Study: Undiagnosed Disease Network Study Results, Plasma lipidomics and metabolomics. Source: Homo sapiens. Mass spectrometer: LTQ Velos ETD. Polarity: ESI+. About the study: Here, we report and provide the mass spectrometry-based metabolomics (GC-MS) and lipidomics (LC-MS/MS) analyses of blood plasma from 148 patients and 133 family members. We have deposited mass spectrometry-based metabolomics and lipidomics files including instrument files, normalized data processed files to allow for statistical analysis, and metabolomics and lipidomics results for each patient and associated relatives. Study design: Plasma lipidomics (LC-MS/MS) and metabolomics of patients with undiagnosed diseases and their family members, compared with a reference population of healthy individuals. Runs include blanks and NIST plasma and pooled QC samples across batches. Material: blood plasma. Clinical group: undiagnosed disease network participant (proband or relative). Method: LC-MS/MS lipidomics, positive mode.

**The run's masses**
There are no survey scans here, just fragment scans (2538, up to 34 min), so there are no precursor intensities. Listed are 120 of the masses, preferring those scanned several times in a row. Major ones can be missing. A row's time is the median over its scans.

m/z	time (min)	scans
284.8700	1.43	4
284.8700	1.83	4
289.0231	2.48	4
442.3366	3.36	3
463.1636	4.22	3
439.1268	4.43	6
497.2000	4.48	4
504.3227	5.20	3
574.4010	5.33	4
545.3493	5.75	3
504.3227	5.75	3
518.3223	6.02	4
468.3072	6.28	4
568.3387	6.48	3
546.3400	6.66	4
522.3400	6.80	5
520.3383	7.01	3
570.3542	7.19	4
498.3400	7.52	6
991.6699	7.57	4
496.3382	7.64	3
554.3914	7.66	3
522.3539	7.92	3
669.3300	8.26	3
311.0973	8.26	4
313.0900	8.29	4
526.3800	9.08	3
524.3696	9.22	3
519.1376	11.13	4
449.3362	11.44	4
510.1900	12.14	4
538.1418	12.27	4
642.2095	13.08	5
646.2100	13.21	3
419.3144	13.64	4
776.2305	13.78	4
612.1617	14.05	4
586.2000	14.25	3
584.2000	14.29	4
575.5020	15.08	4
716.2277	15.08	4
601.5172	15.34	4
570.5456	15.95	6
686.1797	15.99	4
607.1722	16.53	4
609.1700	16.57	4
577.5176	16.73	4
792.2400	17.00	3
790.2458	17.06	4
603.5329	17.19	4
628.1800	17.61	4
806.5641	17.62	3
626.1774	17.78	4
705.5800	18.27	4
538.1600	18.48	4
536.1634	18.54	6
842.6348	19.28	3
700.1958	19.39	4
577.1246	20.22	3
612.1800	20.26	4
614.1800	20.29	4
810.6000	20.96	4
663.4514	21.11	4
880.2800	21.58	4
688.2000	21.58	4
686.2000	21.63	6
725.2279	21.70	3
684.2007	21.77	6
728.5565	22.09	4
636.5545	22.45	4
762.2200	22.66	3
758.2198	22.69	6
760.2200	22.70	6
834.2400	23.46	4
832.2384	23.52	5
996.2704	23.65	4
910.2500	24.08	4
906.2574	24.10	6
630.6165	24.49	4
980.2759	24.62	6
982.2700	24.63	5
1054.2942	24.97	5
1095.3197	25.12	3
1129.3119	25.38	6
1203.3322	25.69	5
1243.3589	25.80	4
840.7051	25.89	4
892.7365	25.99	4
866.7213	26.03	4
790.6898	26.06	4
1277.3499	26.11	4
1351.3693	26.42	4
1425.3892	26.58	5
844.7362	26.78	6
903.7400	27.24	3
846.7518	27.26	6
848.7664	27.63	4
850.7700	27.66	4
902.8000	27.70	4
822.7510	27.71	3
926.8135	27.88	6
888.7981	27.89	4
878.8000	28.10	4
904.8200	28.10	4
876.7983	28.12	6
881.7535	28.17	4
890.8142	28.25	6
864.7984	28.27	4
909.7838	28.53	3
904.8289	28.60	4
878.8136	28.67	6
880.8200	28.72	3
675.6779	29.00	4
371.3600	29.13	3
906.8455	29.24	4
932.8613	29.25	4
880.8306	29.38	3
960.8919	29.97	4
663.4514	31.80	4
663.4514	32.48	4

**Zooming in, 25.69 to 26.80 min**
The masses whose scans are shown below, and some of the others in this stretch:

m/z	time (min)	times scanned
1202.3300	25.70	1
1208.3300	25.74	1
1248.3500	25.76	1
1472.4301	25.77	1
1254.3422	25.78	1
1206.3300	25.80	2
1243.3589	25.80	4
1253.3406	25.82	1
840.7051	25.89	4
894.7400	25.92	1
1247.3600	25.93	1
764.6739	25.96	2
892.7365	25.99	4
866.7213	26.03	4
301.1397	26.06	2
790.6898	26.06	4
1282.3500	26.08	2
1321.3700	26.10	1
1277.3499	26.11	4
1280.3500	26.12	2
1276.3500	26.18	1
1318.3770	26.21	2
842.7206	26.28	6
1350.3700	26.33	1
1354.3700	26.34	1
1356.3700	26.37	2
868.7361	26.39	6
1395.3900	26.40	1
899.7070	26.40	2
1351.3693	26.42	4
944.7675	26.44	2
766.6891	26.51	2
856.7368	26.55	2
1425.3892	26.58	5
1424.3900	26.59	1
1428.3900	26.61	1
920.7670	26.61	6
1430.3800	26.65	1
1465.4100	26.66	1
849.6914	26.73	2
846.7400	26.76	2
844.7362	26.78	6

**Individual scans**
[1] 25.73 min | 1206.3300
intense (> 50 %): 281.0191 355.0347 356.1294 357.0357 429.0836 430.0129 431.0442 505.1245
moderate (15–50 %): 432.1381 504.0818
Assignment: Likely siloxane background ion. A better scan would help confirm this. (p = 0.93)

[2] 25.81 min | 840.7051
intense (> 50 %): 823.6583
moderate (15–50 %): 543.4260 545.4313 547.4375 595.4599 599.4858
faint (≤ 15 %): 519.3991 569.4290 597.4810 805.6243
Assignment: Ion formula probably C53H94NO6+. Some main peaks are unassigned, so the spectrum may be mixed.

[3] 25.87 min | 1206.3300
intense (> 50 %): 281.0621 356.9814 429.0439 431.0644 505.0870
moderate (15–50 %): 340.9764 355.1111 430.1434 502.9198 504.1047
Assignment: Likely siloxane background ion. A better scan would help confirm this. (p = 0.93)

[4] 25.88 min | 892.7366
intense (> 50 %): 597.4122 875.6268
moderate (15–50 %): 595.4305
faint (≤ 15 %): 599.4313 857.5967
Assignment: Composition C57H98NO6+; not identified further. A better scan would help confirm this. Some main peaks are unassigned, so the spectrum may be mixed.

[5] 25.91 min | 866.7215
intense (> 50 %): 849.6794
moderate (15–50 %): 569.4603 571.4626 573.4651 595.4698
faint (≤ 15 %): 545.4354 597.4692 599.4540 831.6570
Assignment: Composition C55H96NO6+; not identified further. A better scan would help confirm this.

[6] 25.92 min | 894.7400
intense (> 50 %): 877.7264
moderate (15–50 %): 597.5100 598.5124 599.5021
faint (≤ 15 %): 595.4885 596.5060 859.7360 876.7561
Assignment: Ion formula probably C57H98NO6+. What was isolated is the M+2 isotope of that ion.

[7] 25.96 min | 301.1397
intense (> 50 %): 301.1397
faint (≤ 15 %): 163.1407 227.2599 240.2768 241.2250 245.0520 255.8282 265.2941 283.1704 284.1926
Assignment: Composition C16H22NaO4+; not identified further. This ion alone may not settle the call.

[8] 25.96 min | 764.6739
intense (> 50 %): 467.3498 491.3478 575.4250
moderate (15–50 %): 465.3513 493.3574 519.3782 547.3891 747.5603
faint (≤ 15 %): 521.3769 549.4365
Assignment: Ion formula probably C47H90NO6+. Some main peaks are unassigned, so the spectrum may be mixed.

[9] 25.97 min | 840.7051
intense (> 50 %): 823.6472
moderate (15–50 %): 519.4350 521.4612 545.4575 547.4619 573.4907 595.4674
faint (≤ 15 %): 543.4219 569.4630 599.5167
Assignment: Ion formula probably C53H94NO6+. Some main peaks are unassigned, so the spectrum may be mixed.

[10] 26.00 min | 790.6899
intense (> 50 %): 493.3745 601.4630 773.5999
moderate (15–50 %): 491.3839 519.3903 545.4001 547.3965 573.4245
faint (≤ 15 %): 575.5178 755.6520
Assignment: Ion formula probably C49H92NO6+. A better scan would help confirm this. Some main peaks are unassigned, so the spectrum may be mixed.

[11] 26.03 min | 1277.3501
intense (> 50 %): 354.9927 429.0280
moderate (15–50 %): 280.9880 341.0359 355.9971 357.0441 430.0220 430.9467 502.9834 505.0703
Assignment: Likely siloxane background ion. A better scan would help confirm this. (p = 0.93)

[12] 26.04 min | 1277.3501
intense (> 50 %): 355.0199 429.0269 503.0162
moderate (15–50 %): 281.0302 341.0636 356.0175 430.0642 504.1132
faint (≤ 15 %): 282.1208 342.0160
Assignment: Likely siloxane background ion. A better scan would help confirm this. (p = 0.93)

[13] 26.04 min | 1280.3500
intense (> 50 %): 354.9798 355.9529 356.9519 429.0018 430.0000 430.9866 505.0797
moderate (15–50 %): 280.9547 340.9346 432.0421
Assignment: Likely siloxane background ion. A better scan would help confirm this. (p = 0.93)

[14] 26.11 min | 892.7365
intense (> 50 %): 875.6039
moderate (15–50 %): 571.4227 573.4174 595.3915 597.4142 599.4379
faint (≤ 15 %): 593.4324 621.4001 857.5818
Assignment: Ion formula probably C57H98NO6+. Some main peaks are unassigned, so the spectrum may be mixed.

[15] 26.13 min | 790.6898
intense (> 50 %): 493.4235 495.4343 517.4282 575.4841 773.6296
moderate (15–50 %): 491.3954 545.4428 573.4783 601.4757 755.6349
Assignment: Composition C49H92NO6+; not identified further.

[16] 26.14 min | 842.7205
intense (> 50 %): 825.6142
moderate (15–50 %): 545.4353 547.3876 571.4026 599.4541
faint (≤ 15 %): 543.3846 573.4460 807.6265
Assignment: Ion formula probably C53H96NO6+. Some main peaks are unassigned, so the spectrum may be mixed.

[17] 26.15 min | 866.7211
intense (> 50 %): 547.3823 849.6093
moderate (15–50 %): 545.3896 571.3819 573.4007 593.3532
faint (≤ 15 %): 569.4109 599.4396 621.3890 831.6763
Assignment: Ion formula probably C55H96NO6+. Some main peaks are unassigned, so the spectrum may be mixed.

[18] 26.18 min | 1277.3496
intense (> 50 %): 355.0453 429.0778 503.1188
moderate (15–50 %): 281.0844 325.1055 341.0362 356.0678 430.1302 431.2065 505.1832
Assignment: Likely siloxane background ion. A better scan would help confirm this. (p = 0.93)

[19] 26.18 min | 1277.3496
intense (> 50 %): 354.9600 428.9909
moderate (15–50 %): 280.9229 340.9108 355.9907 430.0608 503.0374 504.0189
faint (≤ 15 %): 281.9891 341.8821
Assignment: Likely siloxane background ion. A better scan would help confirm this. (p = 0.93)

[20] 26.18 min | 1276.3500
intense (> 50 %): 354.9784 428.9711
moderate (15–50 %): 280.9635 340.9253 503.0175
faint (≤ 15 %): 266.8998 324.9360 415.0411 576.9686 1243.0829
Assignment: Likely siloxane background ion. A better scan would help confirm this. (p = 0.93)

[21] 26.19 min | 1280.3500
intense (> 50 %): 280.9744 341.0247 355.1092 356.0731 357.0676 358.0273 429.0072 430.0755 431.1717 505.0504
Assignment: Likely siloxane background ion. A better scan would help confirm this. (p = 0.93)

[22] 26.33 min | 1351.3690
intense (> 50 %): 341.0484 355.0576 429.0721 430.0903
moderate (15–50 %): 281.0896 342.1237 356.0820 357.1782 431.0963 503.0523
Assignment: Likely siloxane background ion. A better scan would help confirm this. (p = 0.93)

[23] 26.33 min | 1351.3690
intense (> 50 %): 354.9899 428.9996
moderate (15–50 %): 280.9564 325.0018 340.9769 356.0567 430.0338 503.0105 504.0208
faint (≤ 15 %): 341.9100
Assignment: Likely siloxane background ion. A better scan would help confirm this. (p = 0.93)

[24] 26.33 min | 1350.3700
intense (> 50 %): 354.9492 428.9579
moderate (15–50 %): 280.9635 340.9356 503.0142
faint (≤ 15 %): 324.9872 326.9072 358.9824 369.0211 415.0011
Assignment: Likely siloxane background ion. A better scan would help confirm this. (p = 0.93)

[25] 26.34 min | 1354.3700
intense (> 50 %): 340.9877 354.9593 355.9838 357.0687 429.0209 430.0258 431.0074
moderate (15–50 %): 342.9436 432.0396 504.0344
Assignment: Likely siloxane background ion. A better scan would help confirm this. (p = 0.93)

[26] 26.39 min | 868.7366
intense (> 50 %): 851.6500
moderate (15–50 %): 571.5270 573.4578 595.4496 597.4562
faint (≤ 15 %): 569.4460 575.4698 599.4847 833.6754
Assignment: Composition C55H98NO6+; not identified further. A better scan would help confirm this. Some main peaks are unassigned, so the spectrum may be mixed.

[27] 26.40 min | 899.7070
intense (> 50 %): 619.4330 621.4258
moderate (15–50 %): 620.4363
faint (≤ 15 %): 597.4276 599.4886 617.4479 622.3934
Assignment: Ion formula probably C57H96NaO6+. This ion alone may not settle the call.

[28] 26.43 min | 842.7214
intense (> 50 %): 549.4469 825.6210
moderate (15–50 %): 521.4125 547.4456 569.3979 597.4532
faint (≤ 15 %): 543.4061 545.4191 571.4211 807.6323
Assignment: Composition C53H96NO6+; not identified further. A better scan would help confirm this. Some main peaks are unassigned, so the spectrum may be mixed.

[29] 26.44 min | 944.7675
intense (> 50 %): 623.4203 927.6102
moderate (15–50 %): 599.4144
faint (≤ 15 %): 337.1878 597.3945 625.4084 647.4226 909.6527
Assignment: Ion formula probably C61H102NO6+.

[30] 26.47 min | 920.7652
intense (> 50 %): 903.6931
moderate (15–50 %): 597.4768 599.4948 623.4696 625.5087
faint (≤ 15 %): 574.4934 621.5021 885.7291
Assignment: Ion formula probably C59H102NO6+. Some main peaks are unassigned, so the spectrum may be mixed.

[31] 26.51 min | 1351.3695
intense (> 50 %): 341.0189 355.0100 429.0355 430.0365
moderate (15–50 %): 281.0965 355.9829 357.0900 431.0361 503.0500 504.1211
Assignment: Likely siloxane background ion. A better scan would help confirm this. (p = 0.93)

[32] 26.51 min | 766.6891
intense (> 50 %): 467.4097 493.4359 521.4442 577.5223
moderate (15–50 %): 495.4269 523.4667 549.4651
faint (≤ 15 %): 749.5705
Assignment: Composition C47H92NO6+; not identified further.

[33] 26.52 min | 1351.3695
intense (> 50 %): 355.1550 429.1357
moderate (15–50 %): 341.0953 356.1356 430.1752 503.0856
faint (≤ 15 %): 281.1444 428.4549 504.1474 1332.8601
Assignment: Likely siloxane background ion. A better scan would help confirm this. (p = 0.93)

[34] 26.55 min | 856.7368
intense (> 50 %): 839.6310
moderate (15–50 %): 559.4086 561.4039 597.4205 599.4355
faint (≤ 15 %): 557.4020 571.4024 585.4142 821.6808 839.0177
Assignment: Composition C54H98NO6+; not identified further. A better scan would help confirm this. Some main peaks are unassigned, so the spectrum may be mixed.

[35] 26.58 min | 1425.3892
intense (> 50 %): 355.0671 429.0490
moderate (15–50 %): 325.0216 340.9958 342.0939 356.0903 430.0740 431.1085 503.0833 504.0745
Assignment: Likely siloxane background ion. A better scan would help confirm this. (p = 0.93)

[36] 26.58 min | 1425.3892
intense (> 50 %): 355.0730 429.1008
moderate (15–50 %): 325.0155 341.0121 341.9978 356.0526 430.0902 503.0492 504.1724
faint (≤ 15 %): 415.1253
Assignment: Likely siloxane background ion. A better scan would help confirm this. (p = 0.93)

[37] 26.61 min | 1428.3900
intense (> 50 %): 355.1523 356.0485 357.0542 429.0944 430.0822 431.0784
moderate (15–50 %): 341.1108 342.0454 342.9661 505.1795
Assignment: Likely siloxane background ion. A better scan would help confirm this. (p = 0.93)

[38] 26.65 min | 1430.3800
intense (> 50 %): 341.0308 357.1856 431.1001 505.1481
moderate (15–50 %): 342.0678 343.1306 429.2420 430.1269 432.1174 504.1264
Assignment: Likely siloxane background ion. A better scan would help confirm this. (p = 0.93)

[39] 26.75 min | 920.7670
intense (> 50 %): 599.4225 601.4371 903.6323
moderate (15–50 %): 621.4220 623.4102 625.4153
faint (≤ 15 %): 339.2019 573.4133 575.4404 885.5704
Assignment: Ion formula probably C59H102NO6+.

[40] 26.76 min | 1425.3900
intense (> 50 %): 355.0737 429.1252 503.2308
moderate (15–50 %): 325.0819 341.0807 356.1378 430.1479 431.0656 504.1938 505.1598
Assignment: Likely siloxane background ion. A better scan would help confirm this. (p = 0.93)

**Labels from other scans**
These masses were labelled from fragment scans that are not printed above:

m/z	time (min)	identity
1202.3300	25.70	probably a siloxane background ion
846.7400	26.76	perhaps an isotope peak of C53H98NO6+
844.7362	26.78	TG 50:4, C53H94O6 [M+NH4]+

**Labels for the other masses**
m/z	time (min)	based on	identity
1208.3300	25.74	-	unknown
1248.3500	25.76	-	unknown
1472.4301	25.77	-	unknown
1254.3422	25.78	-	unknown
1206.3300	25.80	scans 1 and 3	probably a siloxane background ion
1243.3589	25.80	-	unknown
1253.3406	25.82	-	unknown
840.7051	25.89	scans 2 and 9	tentatively C53H94NO6+ (the spectrum may be mixed)
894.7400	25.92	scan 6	perhaps an isotope peak of C57H98NO6+
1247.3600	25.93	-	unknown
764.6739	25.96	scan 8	tentatively C47H90NO6+ (the spectrum may be mixed)
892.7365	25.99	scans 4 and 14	probably C57H98NO6+ (the spectrum may be mixed)
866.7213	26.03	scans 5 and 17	probably C55H96NO6+
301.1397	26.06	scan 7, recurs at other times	probably C16H22NaO4+ (perhaps background, or a peak's tail)
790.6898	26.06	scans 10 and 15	tentatively C49H92NO6+ (the spectrum may be mixed)
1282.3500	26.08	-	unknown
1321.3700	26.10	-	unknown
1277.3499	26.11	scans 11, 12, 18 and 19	probably a siloxane background ion
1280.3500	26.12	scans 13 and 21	probably a siloxane background ion
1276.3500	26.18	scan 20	probably a siloxane background ion
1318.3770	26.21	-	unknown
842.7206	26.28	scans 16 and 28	tentatively C53H96NO6+ (the spectrum may be mixed)
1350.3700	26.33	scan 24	probably a siloxane background ion
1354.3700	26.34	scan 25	probably a siloxane background ion
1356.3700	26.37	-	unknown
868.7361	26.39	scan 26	probably C55H98NO6+ (the spectrum may be mixed)
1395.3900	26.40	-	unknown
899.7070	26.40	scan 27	tentatively C57H96NaO6+
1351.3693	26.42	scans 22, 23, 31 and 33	probably a siloxane background ion
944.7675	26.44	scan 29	tentatively C61H102NO6+
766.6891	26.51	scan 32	probably C47H92NO6+
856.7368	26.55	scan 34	probably C54H98NO6+ (the spectrum may be mixed)
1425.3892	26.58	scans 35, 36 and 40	probably a siloxane background ion
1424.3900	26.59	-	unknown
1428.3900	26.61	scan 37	probably a siloxane background ion
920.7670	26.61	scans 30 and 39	tentatively C59H102NO6+ (the spectrum may be mixed)
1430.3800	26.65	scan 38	probably a siloxane background ion
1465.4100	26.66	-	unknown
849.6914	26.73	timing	probably [M+Na]+ of the molecule that gives 844.7362 (TG 50:4)

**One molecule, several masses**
- At 26.78 min, 2 masses probably come from one molecule, TG 50:4 (C53H94O6): 844.7362 [M+NH4]+ and 849.6914 [M+Na]+.